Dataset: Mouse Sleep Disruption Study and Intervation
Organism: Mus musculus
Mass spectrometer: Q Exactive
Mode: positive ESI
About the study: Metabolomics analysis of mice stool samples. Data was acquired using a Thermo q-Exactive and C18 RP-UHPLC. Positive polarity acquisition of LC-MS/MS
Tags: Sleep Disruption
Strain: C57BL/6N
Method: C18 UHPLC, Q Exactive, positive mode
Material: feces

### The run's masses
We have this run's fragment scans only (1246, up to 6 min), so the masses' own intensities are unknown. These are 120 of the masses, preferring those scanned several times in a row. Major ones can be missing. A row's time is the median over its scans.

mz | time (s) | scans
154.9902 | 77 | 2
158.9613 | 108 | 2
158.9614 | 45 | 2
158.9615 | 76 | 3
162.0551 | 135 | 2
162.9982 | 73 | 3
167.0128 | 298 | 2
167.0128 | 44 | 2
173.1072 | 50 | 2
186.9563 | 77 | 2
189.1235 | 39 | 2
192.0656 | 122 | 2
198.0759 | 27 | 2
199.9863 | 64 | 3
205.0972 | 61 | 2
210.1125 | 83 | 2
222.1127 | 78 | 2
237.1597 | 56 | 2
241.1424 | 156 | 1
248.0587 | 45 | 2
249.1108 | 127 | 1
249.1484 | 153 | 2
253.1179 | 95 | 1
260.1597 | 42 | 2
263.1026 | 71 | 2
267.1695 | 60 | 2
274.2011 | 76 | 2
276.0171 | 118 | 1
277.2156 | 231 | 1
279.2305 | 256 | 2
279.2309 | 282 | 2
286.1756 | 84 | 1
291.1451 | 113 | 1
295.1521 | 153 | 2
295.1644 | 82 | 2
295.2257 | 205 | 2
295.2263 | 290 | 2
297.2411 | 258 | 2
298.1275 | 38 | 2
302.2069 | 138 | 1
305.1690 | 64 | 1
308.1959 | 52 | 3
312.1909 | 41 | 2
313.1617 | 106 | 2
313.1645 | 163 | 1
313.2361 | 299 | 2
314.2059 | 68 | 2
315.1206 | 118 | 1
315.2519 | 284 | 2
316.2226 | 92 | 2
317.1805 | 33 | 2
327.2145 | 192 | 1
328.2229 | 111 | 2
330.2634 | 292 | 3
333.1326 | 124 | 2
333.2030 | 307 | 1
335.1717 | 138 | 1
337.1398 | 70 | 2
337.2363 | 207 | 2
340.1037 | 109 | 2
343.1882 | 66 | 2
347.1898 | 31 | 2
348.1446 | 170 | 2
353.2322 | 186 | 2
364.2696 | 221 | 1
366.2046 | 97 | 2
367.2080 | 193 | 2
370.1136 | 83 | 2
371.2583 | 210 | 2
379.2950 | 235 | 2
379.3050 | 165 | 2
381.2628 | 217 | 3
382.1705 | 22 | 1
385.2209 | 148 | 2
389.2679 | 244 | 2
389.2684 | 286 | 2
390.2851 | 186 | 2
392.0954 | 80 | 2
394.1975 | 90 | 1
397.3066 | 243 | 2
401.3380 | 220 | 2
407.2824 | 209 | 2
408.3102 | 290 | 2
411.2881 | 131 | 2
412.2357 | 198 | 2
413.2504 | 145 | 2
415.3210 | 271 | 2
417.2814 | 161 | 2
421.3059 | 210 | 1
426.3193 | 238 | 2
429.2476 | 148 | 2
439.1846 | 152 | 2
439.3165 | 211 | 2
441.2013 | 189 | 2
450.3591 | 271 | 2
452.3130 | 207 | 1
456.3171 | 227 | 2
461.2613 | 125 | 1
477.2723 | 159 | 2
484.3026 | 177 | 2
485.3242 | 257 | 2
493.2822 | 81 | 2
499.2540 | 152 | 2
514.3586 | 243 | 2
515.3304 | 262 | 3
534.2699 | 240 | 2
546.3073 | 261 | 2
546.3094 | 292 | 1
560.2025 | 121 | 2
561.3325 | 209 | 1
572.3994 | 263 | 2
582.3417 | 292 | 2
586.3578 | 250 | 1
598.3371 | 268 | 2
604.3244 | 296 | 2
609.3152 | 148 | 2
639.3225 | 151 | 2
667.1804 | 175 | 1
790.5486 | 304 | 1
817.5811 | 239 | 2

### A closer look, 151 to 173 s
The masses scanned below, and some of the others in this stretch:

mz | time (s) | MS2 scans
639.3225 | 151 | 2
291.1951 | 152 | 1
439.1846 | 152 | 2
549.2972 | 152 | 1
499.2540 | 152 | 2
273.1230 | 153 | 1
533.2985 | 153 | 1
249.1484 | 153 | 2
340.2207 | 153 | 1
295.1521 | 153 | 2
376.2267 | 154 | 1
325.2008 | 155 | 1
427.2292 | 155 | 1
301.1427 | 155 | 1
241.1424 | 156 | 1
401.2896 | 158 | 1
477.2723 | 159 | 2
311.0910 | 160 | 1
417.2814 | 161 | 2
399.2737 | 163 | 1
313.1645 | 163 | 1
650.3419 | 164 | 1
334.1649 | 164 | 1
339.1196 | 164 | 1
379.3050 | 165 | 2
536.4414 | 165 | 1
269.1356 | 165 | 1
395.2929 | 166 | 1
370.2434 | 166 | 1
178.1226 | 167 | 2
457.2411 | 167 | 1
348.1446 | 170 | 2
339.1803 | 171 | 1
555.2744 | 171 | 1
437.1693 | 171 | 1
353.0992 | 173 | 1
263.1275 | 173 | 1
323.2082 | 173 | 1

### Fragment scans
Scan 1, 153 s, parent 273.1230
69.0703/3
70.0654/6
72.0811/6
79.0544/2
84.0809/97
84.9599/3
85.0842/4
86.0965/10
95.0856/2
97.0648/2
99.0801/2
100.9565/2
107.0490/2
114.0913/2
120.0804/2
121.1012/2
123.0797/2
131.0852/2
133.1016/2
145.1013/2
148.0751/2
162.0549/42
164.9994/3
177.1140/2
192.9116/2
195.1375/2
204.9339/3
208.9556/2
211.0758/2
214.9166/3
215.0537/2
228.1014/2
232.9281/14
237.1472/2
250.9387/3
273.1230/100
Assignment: Tentative composition C15H17N2O3+. Confidence 0.73.

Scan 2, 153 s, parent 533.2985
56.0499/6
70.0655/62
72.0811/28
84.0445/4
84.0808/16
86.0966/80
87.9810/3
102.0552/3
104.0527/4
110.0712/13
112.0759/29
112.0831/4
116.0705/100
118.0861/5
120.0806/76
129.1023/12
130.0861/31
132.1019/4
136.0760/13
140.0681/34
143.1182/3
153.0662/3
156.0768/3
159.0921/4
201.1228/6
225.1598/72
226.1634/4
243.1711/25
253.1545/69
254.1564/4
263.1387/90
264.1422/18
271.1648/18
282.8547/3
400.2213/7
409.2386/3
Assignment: Likely formula C27H40N4O7 ([M+H]+, ion C27H41N4O7+). A better scan would help confirm this. Confidence 0.82.

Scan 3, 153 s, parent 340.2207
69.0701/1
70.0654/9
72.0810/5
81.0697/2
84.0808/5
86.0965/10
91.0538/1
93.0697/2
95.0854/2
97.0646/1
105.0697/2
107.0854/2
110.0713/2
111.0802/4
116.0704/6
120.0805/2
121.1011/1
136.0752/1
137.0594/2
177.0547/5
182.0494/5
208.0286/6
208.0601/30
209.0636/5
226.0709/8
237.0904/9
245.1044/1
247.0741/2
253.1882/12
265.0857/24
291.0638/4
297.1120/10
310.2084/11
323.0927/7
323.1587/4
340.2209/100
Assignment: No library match. No confident formula. Small ions: 116.0704 C5H10NO2+, 86.0965 C5H12N+, 84.0808 C5H10N+, 72.0810 C4H10N+, 70.0654 C4H8N+. Commonly read as 86.0965 (leucine or isoleucine immonium), 84.0808 (lysine or pipecolate immonium), 70.0654 (proline immonium), though other structures fit.

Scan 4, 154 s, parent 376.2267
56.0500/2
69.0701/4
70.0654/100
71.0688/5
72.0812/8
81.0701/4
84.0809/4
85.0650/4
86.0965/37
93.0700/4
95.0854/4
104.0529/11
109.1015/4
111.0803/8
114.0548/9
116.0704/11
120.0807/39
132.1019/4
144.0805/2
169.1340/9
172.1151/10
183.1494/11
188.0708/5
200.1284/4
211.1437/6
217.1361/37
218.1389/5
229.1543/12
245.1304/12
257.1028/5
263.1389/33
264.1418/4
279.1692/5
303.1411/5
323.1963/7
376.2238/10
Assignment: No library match. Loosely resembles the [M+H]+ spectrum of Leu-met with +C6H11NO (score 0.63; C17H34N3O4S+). No confident formula. Small ions: 120.0807 C8H10N+, 116.0704 C5H10NO2+, 114.0548 C5H8NO2+, 86.0965 C5H12N+, 70.0654 C4H8N+. Commonly read as 120.0807 (phenylalanine immonium), 86.0965 (leucine or isoleucine immonium), 70.0654 (proline immonium), though other structures fit.

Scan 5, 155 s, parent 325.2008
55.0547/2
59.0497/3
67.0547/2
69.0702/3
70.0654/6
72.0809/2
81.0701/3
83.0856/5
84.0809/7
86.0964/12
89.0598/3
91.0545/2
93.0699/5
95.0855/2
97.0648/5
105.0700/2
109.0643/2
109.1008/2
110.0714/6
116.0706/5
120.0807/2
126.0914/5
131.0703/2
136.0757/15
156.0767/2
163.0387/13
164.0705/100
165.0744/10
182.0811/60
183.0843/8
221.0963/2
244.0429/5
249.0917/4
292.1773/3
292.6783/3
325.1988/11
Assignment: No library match. No confident formula. Small ions: 86.0964 C5H12N+, 84.0809 C5H10N+, 83.0856 C6H11+, 70.0654 C4H8N+.

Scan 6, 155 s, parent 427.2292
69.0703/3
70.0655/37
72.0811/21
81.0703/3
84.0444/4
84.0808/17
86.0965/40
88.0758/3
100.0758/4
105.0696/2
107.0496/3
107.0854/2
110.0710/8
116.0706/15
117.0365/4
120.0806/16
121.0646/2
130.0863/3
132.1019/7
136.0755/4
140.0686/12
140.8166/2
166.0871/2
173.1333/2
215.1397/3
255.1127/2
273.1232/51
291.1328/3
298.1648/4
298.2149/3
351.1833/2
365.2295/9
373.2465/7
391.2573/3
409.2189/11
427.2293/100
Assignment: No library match. No confident formula. Precursor loses H2O to 409.2189. Small ions: 120.0806 C8H10N+, 86.0965 C5H12N+, 84.0808 C5H10N+, 72.0811 C4H10N+, 70.0655 C4H8N+. Commonly read as 120.0806 (phenylalanine immonium), 86.0965 (leucine or isoleucine immonium), 84.0808 (lysine or pipecolate immonium), though other structures fit.

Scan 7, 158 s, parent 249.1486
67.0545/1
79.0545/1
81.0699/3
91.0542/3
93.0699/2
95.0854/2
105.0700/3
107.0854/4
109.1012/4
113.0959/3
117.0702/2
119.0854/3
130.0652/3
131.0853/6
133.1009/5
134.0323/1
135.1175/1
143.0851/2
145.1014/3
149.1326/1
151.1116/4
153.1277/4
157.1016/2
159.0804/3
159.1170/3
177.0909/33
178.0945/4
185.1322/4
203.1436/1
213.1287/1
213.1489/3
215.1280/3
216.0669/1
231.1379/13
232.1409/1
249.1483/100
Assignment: Composition C15H21O3+; not identified further. Confidence 1.00.

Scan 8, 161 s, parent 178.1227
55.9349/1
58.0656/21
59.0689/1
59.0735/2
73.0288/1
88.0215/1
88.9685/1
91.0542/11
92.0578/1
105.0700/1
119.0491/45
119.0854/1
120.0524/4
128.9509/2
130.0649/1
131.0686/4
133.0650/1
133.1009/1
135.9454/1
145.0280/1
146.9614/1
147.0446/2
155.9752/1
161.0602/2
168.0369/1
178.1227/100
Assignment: Composition C11H16NO+; not identified further. Confidence 1.00.
Chance of each structure for C11H16NO [M]+:
- (3-formylphenyl)methyl-trimethylazanium, C[N+](C)(C)Cc1cccc(C=O)c1: 0.34
- (2-formylphenyl)methyl-trimethylazanium, C[N+](C)(C)Cc1ccccc1C=O: 0.27
- trimethyl(phenacyl)azanium, C[N+](C)(C)CC(=O)c1ccccc1: 0.16
- (4-formylphenyl)methyl-trimethylazanium, C[N+](C)(C)Cc1ccc(C=O)cc1: 0.04
- not listed: 0.19

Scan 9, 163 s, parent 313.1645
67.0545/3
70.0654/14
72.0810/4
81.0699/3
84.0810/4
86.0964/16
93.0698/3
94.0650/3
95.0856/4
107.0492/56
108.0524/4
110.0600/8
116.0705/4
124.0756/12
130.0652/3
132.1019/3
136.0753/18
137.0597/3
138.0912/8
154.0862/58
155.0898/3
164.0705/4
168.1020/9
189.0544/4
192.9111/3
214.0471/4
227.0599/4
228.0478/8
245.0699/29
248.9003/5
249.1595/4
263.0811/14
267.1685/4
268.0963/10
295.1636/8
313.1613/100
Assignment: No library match. No confident formula. Small ions: 116.0705 C5H10NO2+, 95.0856 C7H11+, 86.0964 C5H12N+, 84.0810 C5H10N+, 70.0654 C4H8N+. Commonly read as 86.0964 (leucine or isoleucine immonium), 70.0654 (proline immonium), though other structures fit.

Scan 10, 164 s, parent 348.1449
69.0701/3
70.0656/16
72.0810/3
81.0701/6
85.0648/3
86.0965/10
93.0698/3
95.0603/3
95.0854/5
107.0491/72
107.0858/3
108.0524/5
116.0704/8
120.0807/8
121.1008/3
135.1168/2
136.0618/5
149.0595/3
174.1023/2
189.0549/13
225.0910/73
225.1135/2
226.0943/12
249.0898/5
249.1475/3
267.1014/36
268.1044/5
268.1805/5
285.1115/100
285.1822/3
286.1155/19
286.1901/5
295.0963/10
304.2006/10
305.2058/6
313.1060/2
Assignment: Likely formula C18H18O6 ([M+NH4]+, ion C18H22NO6+). Confidence 0.98.

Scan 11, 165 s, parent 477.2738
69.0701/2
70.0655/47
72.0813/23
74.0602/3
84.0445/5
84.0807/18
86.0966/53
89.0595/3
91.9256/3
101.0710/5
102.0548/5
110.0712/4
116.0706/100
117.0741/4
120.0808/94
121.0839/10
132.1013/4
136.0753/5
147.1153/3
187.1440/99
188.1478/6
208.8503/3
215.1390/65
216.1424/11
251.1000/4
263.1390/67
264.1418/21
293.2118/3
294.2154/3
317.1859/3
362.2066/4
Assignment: Likely formula C24H36N4O6 ([M+H]+, ion C24H37N4O6+). Confidence 0.98.
Chance of each structure for C24H36N4O6 [M+H]+:
- CCC(C)C(NC(=O)C(N)C(C)O)C(=O)NC(Cc1ccccc1)C(=O)N1CCCC1C(=O)O (in silico): 0.19
- CC(C)CC(NC(=O)C(N)C(C)O)C(=O)NC(Cc1ccccc1)C(=O)N1CCCC1C(=O)O (in silico): 0.03
- not listed: 0.78

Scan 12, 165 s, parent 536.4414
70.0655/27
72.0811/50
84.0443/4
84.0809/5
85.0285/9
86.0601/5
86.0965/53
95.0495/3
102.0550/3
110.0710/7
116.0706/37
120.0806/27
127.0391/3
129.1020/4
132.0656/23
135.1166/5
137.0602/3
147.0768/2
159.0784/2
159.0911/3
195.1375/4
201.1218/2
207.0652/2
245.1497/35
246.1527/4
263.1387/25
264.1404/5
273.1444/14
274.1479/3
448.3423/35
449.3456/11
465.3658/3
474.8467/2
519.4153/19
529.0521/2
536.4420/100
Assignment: Likely formula C31H57N3O4 ([M+H]+, ion C31H58N3O4+). Confidence 0.89.
Chance of each structure for C31H57N3O4 [M+H]+:
- CC(CCC(=O)NCCCNCCCCN)C1CCC2C3C(O)C(O)C4CC(O)CCC4(C)C3CCC12C (in silico): 0.09
- Spermidine-CA, CC(CCC(=O)NCCCNCCCCN)C1CCC2C3C(O)CC4CC(O)CCC4(C)C3CC(O)C12C (in silico): 0.03
- not listed: 0.88

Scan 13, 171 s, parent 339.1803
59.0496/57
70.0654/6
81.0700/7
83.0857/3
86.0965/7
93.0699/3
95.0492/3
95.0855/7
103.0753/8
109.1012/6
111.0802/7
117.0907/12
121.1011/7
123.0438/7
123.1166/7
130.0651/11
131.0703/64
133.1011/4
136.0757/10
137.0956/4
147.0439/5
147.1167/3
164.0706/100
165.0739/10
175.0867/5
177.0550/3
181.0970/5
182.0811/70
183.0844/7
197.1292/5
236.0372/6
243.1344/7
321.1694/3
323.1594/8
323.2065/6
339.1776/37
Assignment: Tentative composition C18H27O6+. The call may need more than this one scan. Some main peaks are unassigned, so the spectrum may be mixed.

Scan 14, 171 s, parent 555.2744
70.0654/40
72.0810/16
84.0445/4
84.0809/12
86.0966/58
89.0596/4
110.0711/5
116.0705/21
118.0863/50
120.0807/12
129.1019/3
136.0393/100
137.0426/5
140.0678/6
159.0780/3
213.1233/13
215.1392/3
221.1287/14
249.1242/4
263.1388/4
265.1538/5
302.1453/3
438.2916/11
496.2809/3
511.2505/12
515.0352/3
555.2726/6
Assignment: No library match. No confident formula. Small ions: 118.0863 C5H12NO2+, 116.0705 C5H10NO2+, 86.0966 C5H12N+, 72.0810 C4H10N+, 70.0654 C4H8N+. Commonly read as 86.0966 (leucine or isoleucine immonium), 70.0654 (proline immonium), though other structures fit.

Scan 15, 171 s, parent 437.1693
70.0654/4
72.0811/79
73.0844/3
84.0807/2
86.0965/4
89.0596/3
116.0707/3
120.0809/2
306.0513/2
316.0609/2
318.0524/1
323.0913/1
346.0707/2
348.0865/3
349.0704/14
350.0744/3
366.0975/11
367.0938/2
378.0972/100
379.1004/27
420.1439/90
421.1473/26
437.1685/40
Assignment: Tentative composition C24H25N2O6+. Confidence 0.82.

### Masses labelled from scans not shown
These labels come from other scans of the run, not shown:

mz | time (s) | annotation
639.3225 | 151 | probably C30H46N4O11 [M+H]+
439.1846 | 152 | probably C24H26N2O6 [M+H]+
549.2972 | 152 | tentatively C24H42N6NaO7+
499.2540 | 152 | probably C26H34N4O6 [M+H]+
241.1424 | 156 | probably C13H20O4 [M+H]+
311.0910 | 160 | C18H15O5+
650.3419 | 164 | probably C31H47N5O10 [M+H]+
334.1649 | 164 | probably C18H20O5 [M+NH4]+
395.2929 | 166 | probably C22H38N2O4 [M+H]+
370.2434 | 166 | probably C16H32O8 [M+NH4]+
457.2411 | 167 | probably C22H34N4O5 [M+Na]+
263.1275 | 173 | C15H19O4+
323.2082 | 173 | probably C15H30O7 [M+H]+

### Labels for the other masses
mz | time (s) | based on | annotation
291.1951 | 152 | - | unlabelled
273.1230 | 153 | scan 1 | tentatively C15H17N2O3+
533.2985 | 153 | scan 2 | probably C27H40N4O7 [M+H]+
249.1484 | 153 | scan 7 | C15H21O3+
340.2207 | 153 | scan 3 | unlabelled
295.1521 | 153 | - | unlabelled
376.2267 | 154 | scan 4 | unlabelled
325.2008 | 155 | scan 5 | unlabelled
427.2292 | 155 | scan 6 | unlabelled
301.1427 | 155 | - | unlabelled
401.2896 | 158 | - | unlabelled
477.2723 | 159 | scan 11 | probably C24H36N4O6 [M+H]+
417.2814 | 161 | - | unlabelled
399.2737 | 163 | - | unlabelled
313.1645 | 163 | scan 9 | unlabelled
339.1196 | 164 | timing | probably [M+Na]+ of the molecule that gives 334.1649 (C18H20O5)
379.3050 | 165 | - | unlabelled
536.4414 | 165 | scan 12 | probably C31H57N3O4 [M+H]+
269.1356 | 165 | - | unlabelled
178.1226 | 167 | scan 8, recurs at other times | C11H16NO+ (perhaps background, or a peak's tail)
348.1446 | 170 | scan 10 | probably C18H18O6 [M+NH4]+
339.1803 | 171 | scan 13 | tentatively C18H27O6+ (the spectrum may be mixed)
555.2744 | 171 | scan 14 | unlabelled
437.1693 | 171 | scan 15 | tentatively C24H25N2O6+
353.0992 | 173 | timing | probably [M+Na]+ of the molecule that gives 348.1446 (C18H18O6)

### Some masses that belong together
- At 164 s, 2 masses probably come from one molecule, C18H20O5: 334.1649 [M+NH4]+ and 339.1196 [M+Na]+.
- At 170 s, 2 masses probably come from one molecule, C18H18O6: 348.1446 [M+NH4]+ and 353.0992 [M+Na]+.